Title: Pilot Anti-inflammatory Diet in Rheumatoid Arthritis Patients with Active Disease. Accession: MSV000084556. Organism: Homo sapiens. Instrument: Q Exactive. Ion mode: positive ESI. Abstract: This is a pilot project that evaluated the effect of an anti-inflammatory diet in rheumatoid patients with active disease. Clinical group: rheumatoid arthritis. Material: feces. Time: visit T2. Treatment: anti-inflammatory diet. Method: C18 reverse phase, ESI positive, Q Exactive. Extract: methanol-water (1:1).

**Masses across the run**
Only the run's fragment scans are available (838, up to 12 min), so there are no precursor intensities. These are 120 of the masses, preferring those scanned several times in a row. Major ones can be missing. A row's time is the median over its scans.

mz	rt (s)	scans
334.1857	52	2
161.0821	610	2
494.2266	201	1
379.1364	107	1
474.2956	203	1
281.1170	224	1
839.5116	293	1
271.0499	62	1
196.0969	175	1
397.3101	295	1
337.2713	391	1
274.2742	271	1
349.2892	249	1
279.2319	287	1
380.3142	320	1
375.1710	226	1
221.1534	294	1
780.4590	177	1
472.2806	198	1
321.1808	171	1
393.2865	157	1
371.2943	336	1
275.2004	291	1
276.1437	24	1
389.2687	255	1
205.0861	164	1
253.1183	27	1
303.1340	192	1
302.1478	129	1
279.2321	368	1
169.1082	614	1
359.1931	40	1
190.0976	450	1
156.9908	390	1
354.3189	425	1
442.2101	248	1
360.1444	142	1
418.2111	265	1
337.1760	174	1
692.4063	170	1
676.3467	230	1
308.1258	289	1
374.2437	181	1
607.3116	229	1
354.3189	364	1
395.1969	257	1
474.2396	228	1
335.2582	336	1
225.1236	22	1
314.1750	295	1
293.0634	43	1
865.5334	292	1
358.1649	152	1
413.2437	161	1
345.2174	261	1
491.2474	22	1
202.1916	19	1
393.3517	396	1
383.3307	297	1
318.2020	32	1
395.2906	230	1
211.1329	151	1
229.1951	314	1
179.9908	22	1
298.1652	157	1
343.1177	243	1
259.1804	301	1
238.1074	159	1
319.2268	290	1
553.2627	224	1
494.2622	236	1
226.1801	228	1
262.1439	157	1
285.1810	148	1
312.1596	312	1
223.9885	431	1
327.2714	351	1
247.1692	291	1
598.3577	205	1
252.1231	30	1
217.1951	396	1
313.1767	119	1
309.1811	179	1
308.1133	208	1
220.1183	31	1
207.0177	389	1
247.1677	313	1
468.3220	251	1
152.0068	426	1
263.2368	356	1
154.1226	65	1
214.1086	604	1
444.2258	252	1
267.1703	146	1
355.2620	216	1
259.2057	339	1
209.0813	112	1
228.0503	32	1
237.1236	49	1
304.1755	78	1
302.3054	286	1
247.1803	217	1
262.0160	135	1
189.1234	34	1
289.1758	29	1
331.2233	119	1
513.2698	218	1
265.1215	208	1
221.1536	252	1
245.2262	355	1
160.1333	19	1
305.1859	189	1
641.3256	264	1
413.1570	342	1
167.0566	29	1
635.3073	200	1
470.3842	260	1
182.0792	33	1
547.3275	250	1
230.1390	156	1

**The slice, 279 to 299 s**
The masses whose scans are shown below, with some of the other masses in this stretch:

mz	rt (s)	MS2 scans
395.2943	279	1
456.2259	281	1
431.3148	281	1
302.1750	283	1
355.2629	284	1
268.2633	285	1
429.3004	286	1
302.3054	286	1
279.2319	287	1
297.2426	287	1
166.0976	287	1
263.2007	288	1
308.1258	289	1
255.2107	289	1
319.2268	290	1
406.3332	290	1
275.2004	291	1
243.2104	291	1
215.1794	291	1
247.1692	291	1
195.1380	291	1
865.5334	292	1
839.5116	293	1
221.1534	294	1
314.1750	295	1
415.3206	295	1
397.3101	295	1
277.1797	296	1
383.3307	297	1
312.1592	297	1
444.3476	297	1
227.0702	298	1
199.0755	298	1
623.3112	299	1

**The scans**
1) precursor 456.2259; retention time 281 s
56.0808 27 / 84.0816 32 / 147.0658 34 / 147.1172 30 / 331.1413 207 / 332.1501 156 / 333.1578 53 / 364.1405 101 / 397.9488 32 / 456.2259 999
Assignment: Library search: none. No formula scored well. Low-mass fragments fit 147.1172 C11H15+, 147.0658 C6H11O4+.

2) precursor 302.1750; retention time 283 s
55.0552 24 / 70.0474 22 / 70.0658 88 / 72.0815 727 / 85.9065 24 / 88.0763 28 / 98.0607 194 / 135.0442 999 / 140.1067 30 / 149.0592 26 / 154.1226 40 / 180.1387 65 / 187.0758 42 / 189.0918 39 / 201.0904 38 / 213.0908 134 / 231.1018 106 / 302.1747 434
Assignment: [M+H]+ of C18H23NO3; best candidate, uncertain: Piperamide-C7:1, O=C(CCCCC=Cc1ccc2c(c1)OCO2)N1CCCC1. Class: Benzodioxoles.
Peak formulas, by exact mass: 302.1747 C18H24NO3+ (precursor); 231.1018 C14H15O3+ (loss of C4H9N); 213.0908 C14H13O2+ (loss of C4H11NO); 187.0758 C12H11O2+; 180.1387 C11H18NO+; 135.0442 C8H7O2+; 98.0607 C5H8NO+; 72.0815 C4H10N+; 70.0658 C4H8N+
Chance of each structure for C18H23NO3 [M+H]+: Piperamide-C7:1, O=C(CCCCC=Cc1ccc2c(c1)OCO2)N1CCCC1 (0.63); not listed (0.37)

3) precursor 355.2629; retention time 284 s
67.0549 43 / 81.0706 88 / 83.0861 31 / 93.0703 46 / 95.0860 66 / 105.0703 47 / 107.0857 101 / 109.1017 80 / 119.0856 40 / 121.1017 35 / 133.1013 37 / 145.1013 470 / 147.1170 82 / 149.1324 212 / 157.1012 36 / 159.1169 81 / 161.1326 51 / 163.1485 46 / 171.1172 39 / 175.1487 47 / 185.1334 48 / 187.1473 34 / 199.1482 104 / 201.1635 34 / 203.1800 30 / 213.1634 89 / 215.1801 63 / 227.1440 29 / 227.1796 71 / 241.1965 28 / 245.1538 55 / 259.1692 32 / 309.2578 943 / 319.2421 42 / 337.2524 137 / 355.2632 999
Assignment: Ion formula C24H35O2+; adduct and structure open. Class: Steroids and steroid derivatives.
Peak formulas, by exact mass: 355.2632 C24H35O2+ (precursor); 337.2524 C24H33O+ (loss of H2O); 319.2421 C24H31+ (loss of 2 H2O); 309.2578 C23H33+ (loss of CH2O2); 245.1538 C16H21O2+; 227.1796 C17H23+; 215.1801 C16H23+; 213.1634 C16H21+; 199.1482 C15H19+; 185.1334 C14H17+; 175.1487 C13H19+; 171.1172 C13H15+; 163.1485 C12H19+; 161.1326 C12H17+; 159.1169 C12H15+; 149.1324 C11H17+; 147.1170 C11H15+; 145.1013 C11H13+; 119.0856 C9H11+; 109.1017 C8H13+; 107.0857 C8H11+; 105.0703 C8H9+; 95.0860 C7H11+; 93.0703 C7H9+; 81.0706 C6H9+; 67.0549 C5H7+

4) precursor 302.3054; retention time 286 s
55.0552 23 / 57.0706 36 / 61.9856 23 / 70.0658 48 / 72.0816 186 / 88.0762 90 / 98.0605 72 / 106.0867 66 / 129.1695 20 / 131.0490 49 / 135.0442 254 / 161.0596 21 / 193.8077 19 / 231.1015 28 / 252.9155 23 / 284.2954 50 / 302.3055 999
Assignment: Ion formula C18H40NO2+; adduct and structure open. Class: Fatty Acyls.
Peak formulas, by exact mass: 302.3055 C18H40NO2+ (precursor); 284.2954 C18H38NO+ (loss of H2O); 57.0706 C4H9+; 55.0552 C4H7+

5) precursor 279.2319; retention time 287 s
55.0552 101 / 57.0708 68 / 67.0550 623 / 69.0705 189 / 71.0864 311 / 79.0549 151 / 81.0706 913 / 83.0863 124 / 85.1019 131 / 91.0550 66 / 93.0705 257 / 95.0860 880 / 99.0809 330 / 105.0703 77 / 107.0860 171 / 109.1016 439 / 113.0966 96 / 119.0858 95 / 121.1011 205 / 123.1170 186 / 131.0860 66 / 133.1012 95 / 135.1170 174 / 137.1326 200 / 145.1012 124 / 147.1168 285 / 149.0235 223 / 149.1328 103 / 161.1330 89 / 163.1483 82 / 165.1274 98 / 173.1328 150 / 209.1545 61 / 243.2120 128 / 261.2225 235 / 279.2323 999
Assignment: Ion formula C18H31O2+; adduct and structure open. Class: Fatty Acyls.
Peak formulas, by exact mass: 279.2323 C18H31O2+ (precursor); 261.2225 C18H29O+ (loss of H2O); 243.2120 C18H27+ (loss of 2 H2O); 209.1545 C13H21O2+ (loss of C5H10); 165.1274 C11H17O+; 163.1483 C12H19+; 161.1330 C12H17+; 149.1328 C11H17+; 147.1168 C11H15+; 145.1012 C11H13+; 137.1326 C10H17+; 135.1170 C10H15+; 133.1012 C10H13+; 131.0860 C10H11+; 123.1170 C9H15+; 121.1011 C9H13+; 119.0858 C9H11+; 113.0966 C7H13O+; 109.1016 C8H13+; 107.0860 C8H11+; 105.0703 C8H9+; 99.0809 C6H11O+; 95.0860 C7H11+; 93.0705 C7H9+; 91.0550 C7H7+; 85.1019 C6H13+; 83.0863 C6H11+; 81.0706 C6H9+; 79.0549 C6H7+; 71.0864 C5H11+; 69.0705 C5H9+; 67.0550 C5H7+; 57.0708 C4H9+; 55.0552 C4H7+

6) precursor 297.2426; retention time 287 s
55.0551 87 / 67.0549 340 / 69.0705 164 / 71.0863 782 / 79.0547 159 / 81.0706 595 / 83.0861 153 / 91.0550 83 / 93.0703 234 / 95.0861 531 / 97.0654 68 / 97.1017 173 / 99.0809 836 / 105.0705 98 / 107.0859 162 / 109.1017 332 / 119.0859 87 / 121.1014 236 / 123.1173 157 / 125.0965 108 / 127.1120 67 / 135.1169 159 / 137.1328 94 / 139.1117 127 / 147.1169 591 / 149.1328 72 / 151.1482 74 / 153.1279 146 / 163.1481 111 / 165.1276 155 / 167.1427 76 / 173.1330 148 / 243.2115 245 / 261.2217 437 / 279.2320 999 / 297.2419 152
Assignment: Ion formula C18H33O3+; adduct and structure open.
Peak formulas, by exact mass: 297.2419 C18H33O3+ (precursor); 279.2320 C18H31O2+ (loss of H2O); 261.2217 C18H29O+ (loss of 2 H2O); 243.2115 C18H27+ (loss of 3 H2O); 167.1427 C11H19O+; 165.1276 C11H17O+; 163.1481 C12H19+; 153.1279 C10H17O+; 151.1482 C11H19+; 149.1328 C11H17+; 147.1169 C11H15+; 139.1117 C9H15O+; 137.1328 C10H17+; 135.1169 C10H15+; 127.1120 C8H15O+; 125.0965 C8H13O+; 123.1173 C9H15+; 121.1014 C9H13+; 119.0859 C9H11+; 109.1017 C8H13+; 107.0859 C8H11+; 105.0705 C8H9+; 99.0809 C6H11O+; 97.1017 C7H13+; 97.0654 C6H9O+; 95.0861 C7H11+; 93.0703 C7H9+; 91.0550 C7H7+; 83.0861 C6H11+; 81.0706 C6H9+; 79.0547 C6H7+; 71.0863 C5H11+; 69.0705 C5H9+; 67.0549 C5H7+; 55.0551 C4H7+

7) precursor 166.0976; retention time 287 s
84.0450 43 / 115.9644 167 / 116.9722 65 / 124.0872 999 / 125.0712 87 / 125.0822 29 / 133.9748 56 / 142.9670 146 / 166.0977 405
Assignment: C8H12N3O+; most likely C8H11N3O as [M+H]+. No structure assigned.
Peak formulas, by exact mass: 166.0977 C8H12N3O+ (precursor); 125.0712 C6H9N2O+ (loss of C2H3N); 124.0872 C6H10N3+ (loss of C2H2O); 84.0450 C4H6NO+ (loss of C4H6N2)
Chance of each structure for C8H11N3O [M+H]+: N-(2,5-dimethylpyrimidin-4-yl)acetamide, CC(=O)Nc1nc(C)ncc1C (in silico) (0.08); N-(4,6-dimethylpyrimidin-2-yl)acetamide, CC(=O)Nc1nc(C)cc(C)n1 (0.04); not listed (0.88)

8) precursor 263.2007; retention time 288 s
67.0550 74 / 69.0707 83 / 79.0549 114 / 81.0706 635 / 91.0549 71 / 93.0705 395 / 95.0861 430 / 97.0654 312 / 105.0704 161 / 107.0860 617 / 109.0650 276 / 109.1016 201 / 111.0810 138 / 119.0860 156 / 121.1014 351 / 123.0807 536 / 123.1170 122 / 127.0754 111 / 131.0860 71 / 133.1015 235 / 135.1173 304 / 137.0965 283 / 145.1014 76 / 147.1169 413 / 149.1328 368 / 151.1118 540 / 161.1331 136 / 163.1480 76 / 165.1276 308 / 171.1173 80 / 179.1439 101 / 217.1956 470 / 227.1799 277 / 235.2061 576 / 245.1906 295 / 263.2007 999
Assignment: Ion formula C17H27O2+; adduct and structure open.
Peak formulas, by exact mass: 263.2007 C17H27O2+ (precursor); 245.1906 C17H25O+ (loss of H2O); 235.2061 C16H27O+ (loss of CO); 227.1799 C17H23+ (loss of 2 H2O); 217.1956 C16H25+ (loss of CH2O2); 179.1439 C12H19O+ (loss of C5H8O); 165.1276 C11H17O+ (loss of C6H10O); 163.1480 C12H19+; 161.1331 C12H17+; 151.1118 C10H15O+; 149.1328 C11H17+; 147.1169 C11H15+; 145.1014 C11H13+; 137.0965 C9H13O+; 135.1173 C10H15+; 133.1015 C10H13+; 131.0860 C10H11+; 127.0754 C7H11O2+; 123.1170 C9H15+; 123.0807 C8H11O+; 121.1014 C9H13+; 119.0860 C9H11+; 111.0810 C7H11O+; 109.1016 C8H13+; 109.0650 C7H9O+; 107.0860 C8H11+; 105.0704 C8H9+; 97.0654 C6H9O+; 95.0861 C7H11+; 93.0705 C7H9+; 91.0549 C7H7+; 81.0706 C6H9+; 79.0549 C6H7+; 69.0707 C5H9+; 67.0550 C5H7+

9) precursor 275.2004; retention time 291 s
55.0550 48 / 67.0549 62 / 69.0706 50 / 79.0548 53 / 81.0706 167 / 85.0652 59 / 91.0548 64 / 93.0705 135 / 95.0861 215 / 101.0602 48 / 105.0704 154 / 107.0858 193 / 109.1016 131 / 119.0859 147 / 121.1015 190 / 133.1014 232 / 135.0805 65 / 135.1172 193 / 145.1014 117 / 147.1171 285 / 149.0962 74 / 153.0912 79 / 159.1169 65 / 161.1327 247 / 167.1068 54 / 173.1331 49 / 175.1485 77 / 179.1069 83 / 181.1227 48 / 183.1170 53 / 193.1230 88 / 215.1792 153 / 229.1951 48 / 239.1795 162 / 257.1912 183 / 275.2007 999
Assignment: Ion formula C18H27O2+; adduct and structure open. Class: Fatty Acyls.
Peak formulas, by exact mass: 275.2007 C18H27O2+ (precursor); 257.1912 C18H25O+ (loss of H2O); 239.1795 C18H23+ (loss of 2 H2O); 229.1951 C17H25+ (loss of CH2O2); 215.1792 C16H23+ (loss of C2H4O2); 193.1230 C12H17O2+ (loss of C6H10); 181.1227 C11H17O2+ (loss of C7H10); 179.1069 C11H15O2+ (loss of C7H12); 175.1485 C13H19+; 173.1331 C13H17+; 167.1068 C10H15O2+; 161.1327 C12H17+; 159.1169 C12H15+; 153.0912 C9H13O2+; 149.0962 C10H13O+; 147.1171 C11H15+; 145.1014 C11H13+; 135.1172 C10H15+; 135.0805 C9H11O+; 133.1014 C10H13+; 121.1015 C9H13+; 119.0859 C9H11+; 109.1016 C8H13+; 107.0858 C8H11+; 105.0704 C8H9+; 101.0602 C5H9O2+; 95.0861 C7H11+; 93.0705 C7H9+; 91.0548 C7H7+; 85.0652 C5H9O+; 81.0706 C6H9+; 79.0548 C6H7+; 69.0706 C5H9+; 67.0549 C5H7+; 55.0550 C4H7+

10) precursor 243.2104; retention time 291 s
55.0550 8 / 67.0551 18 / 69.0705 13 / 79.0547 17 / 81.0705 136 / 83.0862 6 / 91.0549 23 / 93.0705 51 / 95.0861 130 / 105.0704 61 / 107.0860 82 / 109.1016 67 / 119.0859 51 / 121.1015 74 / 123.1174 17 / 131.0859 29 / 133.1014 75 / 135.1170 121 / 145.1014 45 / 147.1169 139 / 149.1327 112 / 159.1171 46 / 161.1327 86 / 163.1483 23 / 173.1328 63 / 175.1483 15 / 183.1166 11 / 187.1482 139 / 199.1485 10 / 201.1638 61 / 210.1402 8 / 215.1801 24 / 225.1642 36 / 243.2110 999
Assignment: Ion formula C18H27+; adduct and structure open.
Peak formulas, by exact mass: 243.2110 C18H27+ (precursor); 215.1801 C16H23+ (loss of C2H4); 201.1638 C15H21+ (loss of C3H6); 199.1485 C15H19+ (loss of C3H8); 187.1482 C14H19+ (loss of C4H8); 175.1483 C13H19+ (loss of C5H8); 173.1328 C13H17+ (loss of C5H10); 163.1483 C12H19+ (loss of C6H8); 161.1327 C12H17+ (loss of C6H10); 159.1171 C12H15+ (loss of C6H12); 149.1327 C11H17+ (loss of C7H10); 147.1169 C11H15+ (loss of C7H12); 145.1014 C11H13+ (loss of C7H14); 135.1170 C10H15+; 133.1014 C10H13+; 131.0859 C10H11+; 123.1174 C9H15+; 121.1015 C9H13+; 119.0859 C9H11+; 109.1016 C8H13+; 107.0860 C8H11+; 105.0704 C8H9+; 95.0861 C7H11+; 93.0705 C7H9+; 91.0549 C7H7+; 81.0705 C6H9+; 79.0547 C6H7+; 69.0705 C5H9+; 67.0551 C5H7+; 55.0550 C4H7+

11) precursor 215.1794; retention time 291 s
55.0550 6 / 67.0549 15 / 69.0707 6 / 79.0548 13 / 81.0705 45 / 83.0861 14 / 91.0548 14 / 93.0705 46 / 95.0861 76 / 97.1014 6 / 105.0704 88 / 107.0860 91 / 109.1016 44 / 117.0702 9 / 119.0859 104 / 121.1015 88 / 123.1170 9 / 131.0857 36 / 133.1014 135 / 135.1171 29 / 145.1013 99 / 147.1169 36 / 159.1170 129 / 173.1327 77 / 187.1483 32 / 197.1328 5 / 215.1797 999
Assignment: Ion formula C16H23+; adduct and structure open.
Peak formulas, by exact mass: 215.1797 C16H23+ (precursor); 187.1483 C14H19+ (loss of C2H4); 173.1327 C13H17+ (loss of C3H6); 159.1170 C12H15+ (loss of C4H8); 147.1169 C11H15+ (loss of C5H8); 145.1013 C11H13+ (loss of C5H10); 135.1171 C10H15+ (loss of C6H8); 133.1014 C10H13+ (loss of C6H10); 131.0857 C10H11+ (loss of C6H12); 123.1170 C9H15+ (loss of C7H8); 121.1015 C9H13+ (loss of C7H10); 119.0859 C9H11+ (loss of C7H12); 117.0702 C9H9+ (loss of C7H14); 109.1016 C8H13+; 107.0860 C8H11+; 105.0704 C8H9+; 97.1014 C7H13+; 95.0861 C7H11+; 93.0705 C7H9+; 91.0548 C7H7+; 83.0861 C6H11+; 81.0705 C6H9+; 79.0548 C6H7+; 69.0707 C5H9+; 67.0549 C5H7+; 55.0550 C4H7+

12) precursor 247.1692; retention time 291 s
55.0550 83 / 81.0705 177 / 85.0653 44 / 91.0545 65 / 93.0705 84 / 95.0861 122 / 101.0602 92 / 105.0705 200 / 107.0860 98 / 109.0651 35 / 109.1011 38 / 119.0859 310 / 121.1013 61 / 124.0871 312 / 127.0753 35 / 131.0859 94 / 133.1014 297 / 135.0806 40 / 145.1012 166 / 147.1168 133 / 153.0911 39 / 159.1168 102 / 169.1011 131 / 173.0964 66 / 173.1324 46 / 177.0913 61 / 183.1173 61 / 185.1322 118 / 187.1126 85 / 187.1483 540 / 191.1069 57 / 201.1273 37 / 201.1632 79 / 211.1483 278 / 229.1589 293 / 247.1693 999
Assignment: Ion formula C16H23O2+; adduct and structure open.
Peak formulas, by exact mass: 247.1693 C16H23O2+ (precursor); 229.1589 C16H21O+ (loss of H2O); 211.1483 C16H19+ (loss of 2 H2O); 201.1273 C14H17O+ (loss of C2H6O); 191.1069 C12H15O2+ (loss of C4H8); 187.1483 C14H19+ (loss of C2H4O2); 187.1126 C13H15O+ (loss of C3H8O); 185.1322 C14H17+ (loss of C2H6O2); 183.1173 C14H15+; 177.0913 C11H13O2+ (loss of C5H10); 173.1324 C13H17+ (loss of C3H6O2); 173.0964 C12H13O+ (loss of C4H10O); 169.1011 C13H13+; 159.1168 C12H15+ (loss of C4H8O2); 153.0911 C9H13O2+ (loss of C7H10); 147.1168 C11H15+; 145.1012 C11H13+; 135.0806 C9H11O+; 133.1014 C10H13+; 131.0859 C10H11+; 127.0753 C7H11O2+; 121.1013 C9H13+; 119.0859 C9H11+; 109.1011 C8H13+; 109.0651 C7H9O+; 107.0860 C8H11+; 105.0705 C8H9+; 101.0602 C5H9O2+; 95.0861 C7H11+; 93.0705 C7H9+; 91.0545 C7H7+; 85.0653 C5H9O+; 81.0705 C6H9+; 55.0550 C4H7+

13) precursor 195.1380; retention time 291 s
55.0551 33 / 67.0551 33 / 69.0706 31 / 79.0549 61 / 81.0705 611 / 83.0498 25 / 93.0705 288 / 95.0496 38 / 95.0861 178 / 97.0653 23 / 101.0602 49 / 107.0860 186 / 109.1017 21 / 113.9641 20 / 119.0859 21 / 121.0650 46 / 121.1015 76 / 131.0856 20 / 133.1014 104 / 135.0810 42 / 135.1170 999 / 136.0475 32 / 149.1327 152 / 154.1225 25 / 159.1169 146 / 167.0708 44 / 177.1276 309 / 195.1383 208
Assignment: Ion formula C12H19O2+; adduct and structure open.
Peak formulas, by exact mass: 195.1383 C12H19O2+ (precursor); 177.1276 C12H17O+ (loss of H2O); 159.1169 C12H15+ (loss of 2 H2O); 149.1327 C11H17+ (loss of CH2O2); 135.1170 C10H15+ (loss of C2H4O2); 135.0810 C9H11O+ (loss of C3H8O); 133.1014 C10H13+ (loss of C2H6O2); 121.1015 C9H13+ (loss of C3H6O2); 121.0650 C8H9O+ (loss of C4H10O); 107.0860 C8H11+ (loss of C4H8O2); 101.0602 C5H9O2+ (loss of C7H10); 95.0861 C7H11+; 93.0705 C7H9+; 81.0705 C6H9+; 79.0549 C6H7+

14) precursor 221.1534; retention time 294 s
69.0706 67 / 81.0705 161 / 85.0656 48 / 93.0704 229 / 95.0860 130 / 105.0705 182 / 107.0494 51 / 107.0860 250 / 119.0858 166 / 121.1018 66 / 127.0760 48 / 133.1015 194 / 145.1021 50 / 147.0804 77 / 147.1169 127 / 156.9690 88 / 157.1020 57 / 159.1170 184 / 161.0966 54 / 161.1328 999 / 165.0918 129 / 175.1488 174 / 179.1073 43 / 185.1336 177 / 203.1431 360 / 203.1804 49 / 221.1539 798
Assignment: C14H21O2+; most likely C14H20O2 as [M+H]+. No structure assigned.
Peak formulas, by exact mass: 221.1539 C14H21O2+ (precursor); 203.1431 C14H19O+ (loss of H2O); 185.1336 C14H17+ (loss of 2 H2O); 179.1073 C11H15O2+ (loss of C3H6); 175.1488 C13H19+ (loss of CH2O2); 165.0918 C10H13O2+ (loss of C4H8); 161.1328 C12H17+ (loss of C2H4O2); 161.0966 C11H13O+ (loss of C3H8O); 159.1170 C12H15+ (loss of C2H6O2); 157.1020 C12H13+; 147.1169 C11H15+ (loss of C3H6O2); 147.0804 C10H11O+ (loss of C4H10O); 145.1021 C11H13+ (loss of C3H8O2); 133.1015 C10H13+ (loss of C4H8O2); 127.0760 C7H11O2+ (loss of C7H10); 121.1018 C9H13+; 119.0858 C9H11+; 107.0860 C8H11+; 107.0494 C7H7O+; 105.0705 C8H9+; 95.0860 C7H11+; 93.0704 C7H9+; 85.0656 C5H9O+; 81.0705 C6H9+; 69.0706 C5H9+

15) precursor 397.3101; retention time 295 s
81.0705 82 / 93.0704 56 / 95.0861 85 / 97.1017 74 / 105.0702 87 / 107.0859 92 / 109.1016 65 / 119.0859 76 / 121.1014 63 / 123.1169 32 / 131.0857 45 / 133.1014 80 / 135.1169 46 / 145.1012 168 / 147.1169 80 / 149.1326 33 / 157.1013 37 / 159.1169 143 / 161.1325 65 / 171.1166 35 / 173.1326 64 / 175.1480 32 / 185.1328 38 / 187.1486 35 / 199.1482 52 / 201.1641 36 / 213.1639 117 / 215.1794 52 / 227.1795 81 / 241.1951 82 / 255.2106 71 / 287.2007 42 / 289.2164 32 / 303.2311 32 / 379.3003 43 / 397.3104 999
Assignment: Ion formula C27H41O2+; adduct and structure open. Class: Steroids and steroid derivatives.
Peak formulas, by exact mass: 397.3104 C27H41O2+ (precursor); 379.3003 C27H39O+ (loss of H2O); 289.2164 C19H29O2+; 287.2007 C19H27O2+; 255.2106 C19H27+; 241.1951 C18H25+; 227.1795 C17H23+; 215.1794 C16H23+; 213.1639 C16H21+; 201.1641 C15H21+; 199.1482 C15H19+; 187.1486 C14H19+; 185.1328 C14H17+; 175.1480 C13H19+; 173.1326 C13H17+; 171.1166 C13H15+; 161.1325 C12H17+; 159.1169 C12H15+; 157.1013 C12H13+; 149.1326 C11H17+; 147.1169 C11H15+; 145.1012 C11H13+; 135.1169 C10H15+; 133.1014 C10H13+; 131.0857 C10H11+; 123.1169 C9H15+; 121.1014 C9H13+; 119.0859 C9H11+; 109.1016 C8H13+; 107.0859 C8H11+; 105.0702 C8H9+; 97.1017 C7H13+; 95.0861 C7H11+; 93.0704 C7H9+; 81.0705 C6H9+

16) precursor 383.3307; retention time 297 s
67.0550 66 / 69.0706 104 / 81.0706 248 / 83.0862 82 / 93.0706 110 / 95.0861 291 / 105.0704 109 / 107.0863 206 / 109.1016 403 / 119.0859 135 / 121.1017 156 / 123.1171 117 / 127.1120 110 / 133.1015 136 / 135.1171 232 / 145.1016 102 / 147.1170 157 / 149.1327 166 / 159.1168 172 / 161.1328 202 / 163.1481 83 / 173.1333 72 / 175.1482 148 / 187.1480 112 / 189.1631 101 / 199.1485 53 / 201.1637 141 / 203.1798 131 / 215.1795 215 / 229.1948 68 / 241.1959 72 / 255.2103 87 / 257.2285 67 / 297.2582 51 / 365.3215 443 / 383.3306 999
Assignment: Ion formula C27H43O+; adduct and structure open. Class: Steroids and steroid derivatives.
Peak formulas, by exact mass: 383.3306 C27H43O+ (precursor); 365.3215 C27H41+ (loss of H2O); 297.2582 C22H33+ (loss of C5H10O); 241.1959 C18H25+; 229.1948 C17H25+; 215.1795 C16H23+; 203.1798 C15H23+; 201.1637 C15H21+; 199.1485 C15H19+; 187.1480 C14H19+; 175.1482 C13H19+; 173.1333 C13H17+; 163.1481 C12H19+; 161.1328 C12H17+; 159.1168 C12H15+; 149.1327 C11H17+; 147.1170 C11H15+; 145.1016 C11H13+; 135.1171 C10H15+; 133.1015 C10H13+; 127.1120 C8H15O+; 123.1171 C9H15+; 121.1017 C9H13+; 119.0859 C9H11+; 109.1016 C8H13+; 107.0863 C8H11+; 105.0704 C8H9+; 95.0861 C7H11+; 93.0706 C7H9+; 83.0862 C6H11+; 81.0706 C6H9+; 69.0706 C5H9+; 67.0550 C5H7+

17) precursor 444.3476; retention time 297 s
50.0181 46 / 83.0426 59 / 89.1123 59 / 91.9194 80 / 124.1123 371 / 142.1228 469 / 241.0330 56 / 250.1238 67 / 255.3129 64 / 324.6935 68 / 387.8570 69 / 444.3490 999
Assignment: Best ion formula, uncertain: C28H46NO3+.
Peak formulas, by exact mass: 444.3490 C28H46NO3+ (precursor); 142.1228 C8H16NO+; 124.1123 C8H14N+

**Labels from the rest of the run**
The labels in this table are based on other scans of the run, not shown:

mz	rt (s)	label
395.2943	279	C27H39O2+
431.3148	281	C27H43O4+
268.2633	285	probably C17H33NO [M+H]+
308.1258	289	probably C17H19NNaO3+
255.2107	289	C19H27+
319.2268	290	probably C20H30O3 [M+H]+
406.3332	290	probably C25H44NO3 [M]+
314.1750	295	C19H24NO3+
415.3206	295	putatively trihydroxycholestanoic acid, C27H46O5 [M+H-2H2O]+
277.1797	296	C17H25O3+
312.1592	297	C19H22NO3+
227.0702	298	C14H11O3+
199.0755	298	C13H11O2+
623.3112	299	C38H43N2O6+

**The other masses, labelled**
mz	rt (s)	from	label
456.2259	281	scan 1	unlabelled
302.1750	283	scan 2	tentatively Piperamide-C7:1, C18H23NO3 [M+H]+
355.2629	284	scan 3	C24H35O2+
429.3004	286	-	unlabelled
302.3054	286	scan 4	C18H40NO2+
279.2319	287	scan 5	C18H31O2+
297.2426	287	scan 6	C18H33O3+
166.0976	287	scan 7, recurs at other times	probably C8H11N3O [M+H]+ (perhaps background, or a peak's tail)
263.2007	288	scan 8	C17H27O2+
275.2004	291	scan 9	C18H27O2+
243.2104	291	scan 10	C18H27+
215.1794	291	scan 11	C16H23+
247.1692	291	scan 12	C16H23O2+
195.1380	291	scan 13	C12H19O2+
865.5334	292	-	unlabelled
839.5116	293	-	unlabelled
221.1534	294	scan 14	probably C14H20O2 [M+H]+
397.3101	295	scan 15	C27H41O2+
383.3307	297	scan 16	C27H43O+
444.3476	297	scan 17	tentatively C28H46NO3+